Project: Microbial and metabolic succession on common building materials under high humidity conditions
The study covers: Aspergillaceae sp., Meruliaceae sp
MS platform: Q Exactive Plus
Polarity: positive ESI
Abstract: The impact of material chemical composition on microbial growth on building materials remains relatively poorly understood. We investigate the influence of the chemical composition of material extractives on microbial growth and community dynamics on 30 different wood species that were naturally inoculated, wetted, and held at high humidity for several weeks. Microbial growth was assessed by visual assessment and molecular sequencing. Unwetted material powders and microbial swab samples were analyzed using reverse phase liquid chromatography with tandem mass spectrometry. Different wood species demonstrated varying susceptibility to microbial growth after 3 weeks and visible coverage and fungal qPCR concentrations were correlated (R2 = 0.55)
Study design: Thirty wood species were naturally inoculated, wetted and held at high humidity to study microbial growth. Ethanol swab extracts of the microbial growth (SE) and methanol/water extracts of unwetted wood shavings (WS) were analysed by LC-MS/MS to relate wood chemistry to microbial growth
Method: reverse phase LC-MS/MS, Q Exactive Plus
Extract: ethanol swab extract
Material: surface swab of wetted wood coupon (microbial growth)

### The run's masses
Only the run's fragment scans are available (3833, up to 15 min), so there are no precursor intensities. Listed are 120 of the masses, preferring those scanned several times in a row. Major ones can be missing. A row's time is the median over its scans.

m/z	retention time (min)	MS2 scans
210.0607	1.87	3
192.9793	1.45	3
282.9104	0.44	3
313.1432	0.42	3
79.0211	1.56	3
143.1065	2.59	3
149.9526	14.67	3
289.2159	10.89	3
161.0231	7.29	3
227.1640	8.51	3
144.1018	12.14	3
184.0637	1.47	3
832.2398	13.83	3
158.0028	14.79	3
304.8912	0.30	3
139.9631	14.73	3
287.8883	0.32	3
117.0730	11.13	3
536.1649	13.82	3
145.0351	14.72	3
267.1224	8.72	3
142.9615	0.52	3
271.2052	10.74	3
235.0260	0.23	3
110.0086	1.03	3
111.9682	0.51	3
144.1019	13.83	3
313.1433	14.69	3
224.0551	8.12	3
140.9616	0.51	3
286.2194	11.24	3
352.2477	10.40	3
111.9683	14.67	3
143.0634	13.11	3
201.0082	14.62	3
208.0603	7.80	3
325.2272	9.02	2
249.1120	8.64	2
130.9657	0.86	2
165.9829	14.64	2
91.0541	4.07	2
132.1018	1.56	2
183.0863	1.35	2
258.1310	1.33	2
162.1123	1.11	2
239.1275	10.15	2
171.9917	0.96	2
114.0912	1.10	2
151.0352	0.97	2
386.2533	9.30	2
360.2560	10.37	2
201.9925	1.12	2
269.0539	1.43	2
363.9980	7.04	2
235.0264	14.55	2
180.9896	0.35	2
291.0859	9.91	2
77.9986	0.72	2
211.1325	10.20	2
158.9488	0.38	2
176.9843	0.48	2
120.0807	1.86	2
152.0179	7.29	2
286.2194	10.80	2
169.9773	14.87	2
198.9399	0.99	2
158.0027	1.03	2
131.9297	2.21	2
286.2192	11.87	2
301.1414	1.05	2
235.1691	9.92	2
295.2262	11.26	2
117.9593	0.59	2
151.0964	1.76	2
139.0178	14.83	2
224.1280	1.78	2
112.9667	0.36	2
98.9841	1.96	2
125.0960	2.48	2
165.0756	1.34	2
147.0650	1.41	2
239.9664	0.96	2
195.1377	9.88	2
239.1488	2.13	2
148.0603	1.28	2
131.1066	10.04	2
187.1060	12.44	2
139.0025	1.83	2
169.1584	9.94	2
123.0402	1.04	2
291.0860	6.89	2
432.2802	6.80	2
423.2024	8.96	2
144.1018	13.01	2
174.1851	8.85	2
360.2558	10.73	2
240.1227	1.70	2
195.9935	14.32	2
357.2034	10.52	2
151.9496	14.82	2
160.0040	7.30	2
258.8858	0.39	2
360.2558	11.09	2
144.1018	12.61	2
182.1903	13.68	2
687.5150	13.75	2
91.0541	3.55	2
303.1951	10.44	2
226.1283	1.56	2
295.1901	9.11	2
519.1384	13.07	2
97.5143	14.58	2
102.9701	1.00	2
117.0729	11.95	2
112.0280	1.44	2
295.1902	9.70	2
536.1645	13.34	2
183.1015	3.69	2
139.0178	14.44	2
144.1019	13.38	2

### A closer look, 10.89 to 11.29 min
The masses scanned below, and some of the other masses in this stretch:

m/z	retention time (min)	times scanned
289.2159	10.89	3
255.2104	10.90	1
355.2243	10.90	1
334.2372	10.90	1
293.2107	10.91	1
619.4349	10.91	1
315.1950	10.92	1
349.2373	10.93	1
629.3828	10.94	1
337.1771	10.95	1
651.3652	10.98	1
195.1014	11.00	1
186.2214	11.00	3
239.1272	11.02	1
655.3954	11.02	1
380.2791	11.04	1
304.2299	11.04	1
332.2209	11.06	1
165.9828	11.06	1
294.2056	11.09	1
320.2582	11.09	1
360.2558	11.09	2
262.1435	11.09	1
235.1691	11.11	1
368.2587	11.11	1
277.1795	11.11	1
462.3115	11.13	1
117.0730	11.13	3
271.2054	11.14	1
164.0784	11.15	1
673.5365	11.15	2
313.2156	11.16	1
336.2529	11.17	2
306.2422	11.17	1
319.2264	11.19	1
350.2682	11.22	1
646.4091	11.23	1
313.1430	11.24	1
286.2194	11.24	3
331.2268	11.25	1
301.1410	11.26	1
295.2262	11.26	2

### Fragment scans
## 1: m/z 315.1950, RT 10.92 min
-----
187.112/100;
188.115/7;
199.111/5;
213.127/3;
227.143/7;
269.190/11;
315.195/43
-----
Neutral formula C20H26O3 ([M+H]+); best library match 1,4a-dimethyl-9-oxo-7-propan-2-yl-3,4,10,10a-tetrahydro-2H-phenanthrene-1-carboxylic acid, SMILES CC(C)c1ccc2c(c1)C(=O)CC1C(C)(C(=O)O)CCCC21C.
Fragment ions: 187.112: C13H15O+ | 199.111: C14H15O+ | 213.127: C15H17O+ | 227.143: C16H19O+ | 269.190: C19H25O+ | 315.195: C20H27O3+ precursor

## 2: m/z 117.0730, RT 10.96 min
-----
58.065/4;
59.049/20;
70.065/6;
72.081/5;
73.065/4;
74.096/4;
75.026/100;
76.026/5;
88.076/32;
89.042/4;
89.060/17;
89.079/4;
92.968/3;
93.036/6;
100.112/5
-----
Losses from the precursor: C3H6 to 75.026. No formula scored well. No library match.

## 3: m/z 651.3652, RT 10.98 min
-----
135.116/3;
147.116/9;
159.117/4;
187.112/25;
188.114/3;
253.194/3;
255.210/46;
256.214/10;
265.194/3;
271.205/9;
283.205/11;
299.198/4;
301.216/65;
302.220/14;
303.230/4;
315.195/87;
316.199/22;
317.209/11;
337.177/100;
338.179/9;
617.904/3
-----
Comes out with scan 1, and together they fit one molecule, C20H26O3, as [M+H]+ there and [2M+Na]+ here. The ion is then C40H52NaO6+.
Fragment ions: 147.116: C11H15+ | 187.112: C13H15O+ | 255.210: C19H27+ | 271.205: C19H27O+ | 283.205: C20H27O+ | 299.198: C18H28NaO2+ | 301.216: C20H29O2+ | 315.195: C20H27O3+ | 337.177: C20H26NaO3+

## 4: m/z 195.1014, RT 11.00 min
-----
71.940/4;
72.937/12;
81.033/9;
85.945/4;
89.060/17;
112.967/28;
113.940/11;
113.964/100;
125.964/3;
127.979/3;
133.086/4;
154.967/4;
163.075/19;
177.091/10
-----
Likely formula C11H14O3 ([M+H]+, ion C11H15O3+). Much of the strong signal is not assigned to this ion.

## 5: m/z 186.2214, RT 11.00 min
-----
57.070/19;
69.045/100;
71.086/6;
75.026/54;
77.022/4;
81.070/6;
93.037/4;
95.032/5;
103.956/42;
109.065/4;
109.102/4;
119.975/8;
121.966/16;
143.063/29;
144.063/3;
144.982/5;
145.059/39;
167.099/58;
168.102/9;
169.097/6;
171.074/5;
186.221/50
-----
Best ion formula, uncertain: C12H28N+. The call may need more than this one scan. Much of the strong signal is not assigned to this ion.

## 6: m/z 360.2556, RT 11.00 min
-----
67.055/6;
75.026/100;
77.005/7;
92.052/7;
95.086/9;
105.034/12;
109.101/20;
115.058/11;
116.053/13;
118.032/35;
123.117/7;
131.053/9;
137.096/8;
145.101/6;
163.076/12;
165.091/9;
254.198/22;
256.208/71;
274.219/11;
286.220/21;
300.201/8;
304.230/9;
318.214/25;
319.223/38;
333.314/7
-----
Small ions: 145.101 C11H13+, 123.117 C9H15+, 109.101 C8H13+, 95.086 C7H11+, 67.055 C5H7+. No formula scored well. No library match.

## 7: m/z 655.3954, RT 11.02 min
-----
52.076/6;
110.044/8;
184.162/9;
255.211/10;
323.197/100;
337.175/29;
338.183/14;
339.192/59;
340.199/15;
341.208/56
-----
Tentative formulas, best first: C37H55N2O8+ 0.12. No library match.

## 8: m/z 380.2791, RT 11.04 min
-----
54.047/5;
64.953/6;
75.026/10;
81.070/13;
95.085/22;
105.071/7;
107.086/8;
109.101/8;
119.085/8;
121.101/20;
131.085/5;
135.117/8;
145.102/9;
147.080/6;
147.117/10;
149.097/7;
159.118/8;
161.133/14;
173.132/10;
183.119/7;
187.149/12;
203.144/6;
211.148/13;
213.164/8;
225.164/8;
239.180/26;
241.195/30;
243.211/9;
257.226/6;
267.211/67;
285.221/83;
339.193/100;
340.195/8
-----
Likely formula C22H34O4 ([M+NH4]+, ion C22H38NO4+). (p = 0.96).
Fragment ions: 81.070: C6H9+ | 95.085: C7H11+ | 105.071: C8H9+ | 107.086: C8H11+ | 109.101: C8H13+ | 119.085: C9H11+ | 121.101: C9H13+ | 131.085: C10H11+ | 135.117: C10H15+ | 145.102: C11H13+ | 147.080: C10H11O+ | 147.117: C11H15+ | 149.097: C10H13O+ | 161.133: C12H17+ | 173.132: C13H17+ | 203.144: C14H19O+ | 243.211: C18H27+ | 257.226: C19H29+ | 267.211: C20H27+ | 285.221: C20H29O+

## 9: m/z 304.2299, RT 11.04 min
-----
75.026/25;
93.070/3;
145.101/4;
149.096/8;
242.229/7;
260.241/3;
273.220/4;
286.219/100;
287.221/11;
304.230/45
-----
Losses from the precursor: H2O to 286.219. Tentative formulas, best first: C16H34NO2S+ 0.53. If right, neutral C16H33NO2S, [M+H]+. If C16H34NO2S+: peaks explained: 286.219 C16H32NOS+, 149.096 C10H13O+, 75.026 C3H7S+. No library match.

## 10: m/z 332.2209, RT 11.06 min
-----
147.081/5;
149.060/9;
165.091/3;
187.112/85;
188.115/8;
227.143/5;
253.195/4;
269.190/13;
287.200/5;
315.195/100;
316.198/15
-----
Tentatively CC(C)c1ccc2c(c1)C(=O)CC1C(C)(C(=O)O)CCCC21C (C20H26O3, [M+NH4]+). (p = 0.58).
Fragment ions: 147.081: C10H11O+ | 149.060: C9H9O2+ | 187.112: C13H15O+ | 227.143: C16H19O+ | 253.195: C19H25+ | 269.190: C19H25O+ | 287.200: C19H27O2+ | 315.195: C20H27O3+
Chance of each structure for C20H26O3 [M+NH4]+: CC(C)c1ccc2c(c1)C(=O)CC1C(C)(C(=O)O)CCCC21C: 0.58 | CC(C)c1ccc2c(c1)C(=O)CC1C(C)(OC=O)CCCC21C: 0.08 | CC(C)c1cc2c(cc1O)C1(C)CCCC3(C)C(=O)OC(C2)C31: 0.06 | CC(C)c1ccc2c(c1)CC(=O)C1C(C)(C(=O)O)CCCC21C: 0.05 | CC(C)c1ccc2c(c1)C(=O)CC1(C)C(C(=O)O)CCCC21C: 0.05 | something else: 0.18

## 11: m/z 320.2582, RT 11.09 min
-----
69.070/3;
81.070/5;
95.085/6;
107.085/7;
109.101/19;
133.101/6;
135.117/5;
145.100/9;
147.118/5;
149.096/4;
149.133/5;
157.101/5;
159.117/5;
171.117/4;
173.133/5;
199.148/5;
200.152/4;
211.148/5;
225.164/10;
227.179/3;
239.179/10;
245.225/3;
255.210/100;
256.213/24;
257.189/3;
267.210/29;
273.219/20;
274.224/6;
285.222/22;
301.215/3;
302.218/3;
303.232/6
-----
Likely formula C20H30O2 ([M+NH4]+, ion C20H34NO2+). (p = 0.91).
Fragment ions: 81.070: C6H9+ | 95.085: C7H11+ | 107.085: C8H11+ | 109.101: C8H13+ | 133.101: C10H13+ | 135.117: C10H15+ | 145.100: C11H13+ | 147.118: C11H15+ | 149.096: C10H13O+ | 149.133: C11H17+ | 157.101: C12H13+ | 159.117: C12H15+ | 173.133: C13H17+ | 225.164: C17H21+ | 239.179: C18H23+ | 255.210: C19H27+ | 267.210: C20H27+ | 285.222: C20H29O+ | 303.232: C20H31O2+

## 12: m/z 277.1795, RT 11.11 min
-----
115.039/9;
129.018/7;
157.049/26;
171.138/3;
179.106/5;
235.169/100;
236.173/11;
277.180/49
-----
Losses from the precursor: C2H2O to 235.169. Small ions: 115.039 C5H7O3+. Tentative formulas, best first: C17H25O3+ 0.40. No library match.

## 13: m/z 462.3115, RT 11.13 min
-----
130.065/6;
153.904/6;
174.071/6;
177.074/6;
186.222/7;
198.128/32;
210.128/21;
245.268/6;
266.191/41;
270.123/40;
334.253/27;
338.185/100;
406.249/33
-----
[M+H]+ of C29H39N3O2, probably echinulin, C=CC(C)(C)c1[nH]c2c(CC=C(C)C)cc(CC=C(C)C)cc2c1CC1N=C(O)C(C)N=C1O. (p = 0.81). Likely class: Carboxylic acids and derivatives.
Fragment ions: 130.065: C9H8N+ indolylmethyl (quinolinium) | 186.222: C12H28N+ | 198.128: C14H16N+ | 210.128: C15H16N+ | 266.191: C19H24N+ | 270.123: C15H16N3O2+ | 334.253: C24H32N+ | 338.185: C20H24N3O2+ | 406.249: C25H32N3O2+
Chance of each structure for C29H39N3O2 [M+H]+: echinulin, C=CC(C)(C)c1[nH]c2c(CC=C(C)C)cc(CC=C(C)C)cc2c1CC1N=C(O)C(C)N=C1O: 0.81 | C=CC(C)(C)c1[nH]c2cc(CC=C(C)C)c(CC=C(C)C)cc2c1CC1NC(=O)C(C)NC1=O: 0.04 | something else: 0.15

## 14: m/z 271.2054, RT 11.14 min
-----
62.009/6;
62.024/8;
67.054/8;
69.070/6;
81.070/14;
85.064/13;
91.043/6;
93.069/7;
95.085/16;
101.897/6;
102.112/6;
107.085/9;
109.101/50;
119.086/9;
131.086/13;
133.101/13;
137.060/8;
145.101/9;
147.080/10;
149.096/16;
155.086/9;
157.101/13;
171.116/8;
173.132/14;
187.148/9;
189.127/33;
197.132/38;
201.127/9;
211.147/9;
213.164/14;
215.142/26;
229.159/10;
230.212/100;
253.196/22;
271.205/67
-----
Ion formula C19H27O+; adduct and structure open. (p = 0.98).
Fragment ions: 67.054: C5H7+ | 69.070: C5H9+ | 81.070: C6H9+ | 85.064: C5H9O+ | 93.069: C7H9+ | 95.085: C7H11+ | 107.085: C8H11+ | 109.101: C8H13+ | 119.086: C9H11+ | 131.086: C10H11+ | 133.101: C10H13+ | 145.101: C11H13+ | 147.080: C10H11O+ | 149.096: C10H13O+ | 155.086: C12H11+ | 157.101: C12H13+ | 171.116: C13H15+ | 173.132: C13H17+ | 187.148: C14H19+ | 189.127: C13H17O+ | 197.132: C15H17+ | 201.127: C14H17O+ | 211.147: C16H19+ | 213.164: C16H21+ | 215.142: C15H19O+ | 229.159: C16H21O+ | 253.196: C19H25+ | 271.205: C19H27O+ precursor

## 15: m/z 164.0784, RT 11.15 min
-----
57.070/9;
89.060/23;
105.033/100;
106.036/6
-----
Ion formula C10H11O2+; adduct and structure open. The selected precursor is its M+1 isotope peak. (p = 0.98)

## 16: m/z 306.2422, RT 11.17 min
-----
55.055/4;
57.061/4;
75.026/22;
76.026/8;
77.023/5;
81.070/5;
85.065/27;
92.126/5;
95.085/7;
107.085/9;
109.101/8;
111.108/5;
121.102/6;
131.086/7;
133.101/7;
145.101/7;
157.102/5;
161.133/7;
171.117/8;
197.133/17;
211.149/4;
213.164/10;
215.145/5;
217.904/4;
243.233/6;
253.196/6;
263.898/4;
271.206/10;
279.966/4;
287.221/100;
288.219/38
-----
Best ion formula, uncertain: C19H32NO2+. Much of the strong signal is not assigned to this ion.

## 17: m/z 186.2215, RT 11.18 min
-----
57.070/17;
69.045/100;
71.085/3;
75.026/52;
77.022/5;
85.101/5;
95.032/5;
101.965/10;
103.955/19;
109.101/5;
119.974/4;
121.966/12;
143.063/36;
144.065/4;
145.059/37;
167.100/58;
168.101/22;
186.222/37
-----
Best ion formula, uncertain: C12H28N+. The call may need more than this one scan. Much of the strong signal is not assigned to this ion.

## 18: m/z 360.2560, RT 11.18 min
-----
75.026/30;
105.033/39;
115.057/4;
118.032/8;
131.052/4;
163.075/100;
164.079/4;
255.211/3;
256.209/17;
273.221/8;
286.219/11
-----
Tentative formulas, best first: C19H38NO3S+ 0.82. If right, neutral C19H37NO3S, [M+H]+. If C19H38NO3S+: peaks explained: 286.219 C16H32NOS+, 273.221 C19H29O+, 256.209 C15H30NS+, 163.075 C10H11O2+, 131.052 C6H11OS+, 118.032 C4H8NOS+, 105.033 C7H5O+, 75.026 C3H7S+. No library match.

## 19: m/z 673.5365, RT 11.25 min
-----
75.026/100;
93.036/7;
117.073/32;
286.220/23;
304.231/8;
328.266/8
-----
Tentative formulas, best first: C41H73N2O3S+ 0.09. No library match.

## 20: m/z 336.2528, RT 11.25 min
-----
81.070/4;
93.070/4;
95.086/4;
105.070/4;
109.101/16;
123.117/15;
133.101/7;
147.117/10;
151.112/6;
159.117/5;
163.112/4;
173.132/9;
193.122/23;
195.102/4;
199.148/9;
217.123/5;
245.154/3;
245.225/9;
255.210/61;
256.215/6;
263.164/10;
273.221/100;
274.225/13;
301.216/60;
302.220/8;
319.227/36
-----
Ion formula C20H34NO3+; adduct and structure open. (p = 1.00). Likely class: Prenol lipids.
Fragment ions: 81.070: C6H9+ | 109.101: C8H13+ | 123.117: C9H15+ | 133.101: C10H13+ | 147.117: C11H15+ | 151.112: C10H15O+ | 159.117: C12H15+ | 173.132: C13H17+ | 193.122: C12H17O2+ | 245.225: C18H29+ | 255.210: C19H27+ | 263.164: C16H23O3+ | 273.221: C19H29O+ | 301.216: C20H29O2+ | 319.227: C20H31O3+

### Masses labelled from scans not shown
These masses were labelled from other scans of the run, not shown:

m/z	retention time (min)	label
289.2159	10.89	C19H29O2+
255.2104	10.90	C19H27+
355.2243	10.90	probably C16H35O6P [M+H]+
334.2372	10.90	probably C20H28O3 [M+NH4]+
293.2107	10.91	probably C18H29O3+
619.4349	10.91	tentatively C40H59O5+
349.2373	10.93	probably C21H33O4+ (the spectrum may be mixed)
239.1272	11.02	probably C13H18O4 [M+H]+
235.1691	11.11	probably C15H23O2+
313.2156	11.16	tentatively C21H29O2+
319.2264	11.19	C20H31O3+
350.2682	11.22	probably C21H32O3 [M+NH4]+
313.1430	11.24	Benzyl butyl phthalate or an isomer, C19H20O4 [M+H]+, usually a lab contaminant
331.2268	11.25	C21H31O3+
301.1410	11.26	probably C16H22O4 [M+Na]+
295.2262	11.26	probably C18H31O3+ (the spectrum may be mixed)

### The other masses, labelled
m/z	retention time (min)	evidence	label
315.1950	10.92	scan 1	putatively 1,4a-dimethyl-9-oxo-7-propan-2-yl-3,4,10,10a-tetrahydro-2H-phenanthrene-1-carboxylic acid, C20H26O3 [M+H]+
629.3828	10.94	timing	probably [2M+H]+ of the molecule that gives 315.1950 (C20H26O3)
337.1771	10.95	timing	probably [M+Na]+ of the molecule that gives 315.1950 (C20H26O3)
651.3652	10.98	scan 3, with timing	probably [2M+Na]+ of the molecule that gives 315.1950 (C20H26O3)
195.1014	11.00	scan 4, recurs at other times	probably C11H14O3 [M+H]+ (the spectrum may be mixed) (perhaps background, or a peak's tail)
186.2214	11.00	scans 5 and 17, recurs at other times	tentatively C12H28N+ (the spectrum may be mixed) (perhaps background, or a peak's tail)
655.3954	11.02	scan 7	unknown
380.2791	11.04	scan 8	probably C22H34O4 [M+NH4]+
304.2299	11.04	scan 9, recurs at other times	unknown (perhaps background, or a peak's tail)
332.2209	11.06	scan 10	tentatively CC(C)c1ccc2c(c1)C(=O)CC1C(C)(C(=O)O)CCCC21C, C20H26O3 [M+NH4]+
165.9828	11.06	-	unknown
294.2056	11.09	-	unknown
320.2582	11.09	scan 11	probably C20H30O2 [M+NH4]+
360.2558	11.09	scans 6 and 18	unknown
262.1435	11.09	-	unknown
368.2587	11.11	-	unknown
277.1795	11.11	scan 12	unknown
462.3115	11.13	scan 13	likely echinulin, C29H39N3O2 [M+H]+
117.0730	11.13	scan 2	unknown
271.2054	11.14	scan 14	C19H27O+
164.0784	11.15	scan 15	perhaps an isotope peak of C10H11O2+
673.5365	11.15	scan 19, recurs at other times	unknown (perhaps background, or a peak's tail)
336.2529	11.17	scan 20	C20H34NO3+
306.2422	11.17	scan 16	tentatively C19H32NO2+ (the spectrum may be mixed)
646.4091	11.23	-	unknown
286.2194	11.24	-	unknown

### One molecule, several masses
- At 10.92 min, 4 masses probably come from one molecule, putatively 1,4a-dimethyl-9-oxo-7-propan-2-yl-3,4,10,10a-tetrahydro-2H-phenanthrene-1-carboxylic acid (C20H26O3): 315.1950 [M+H]+, 337.1771 [M+Na]+, 629.3828 [2M+H]+ and 651.3652 [2M+Na]+.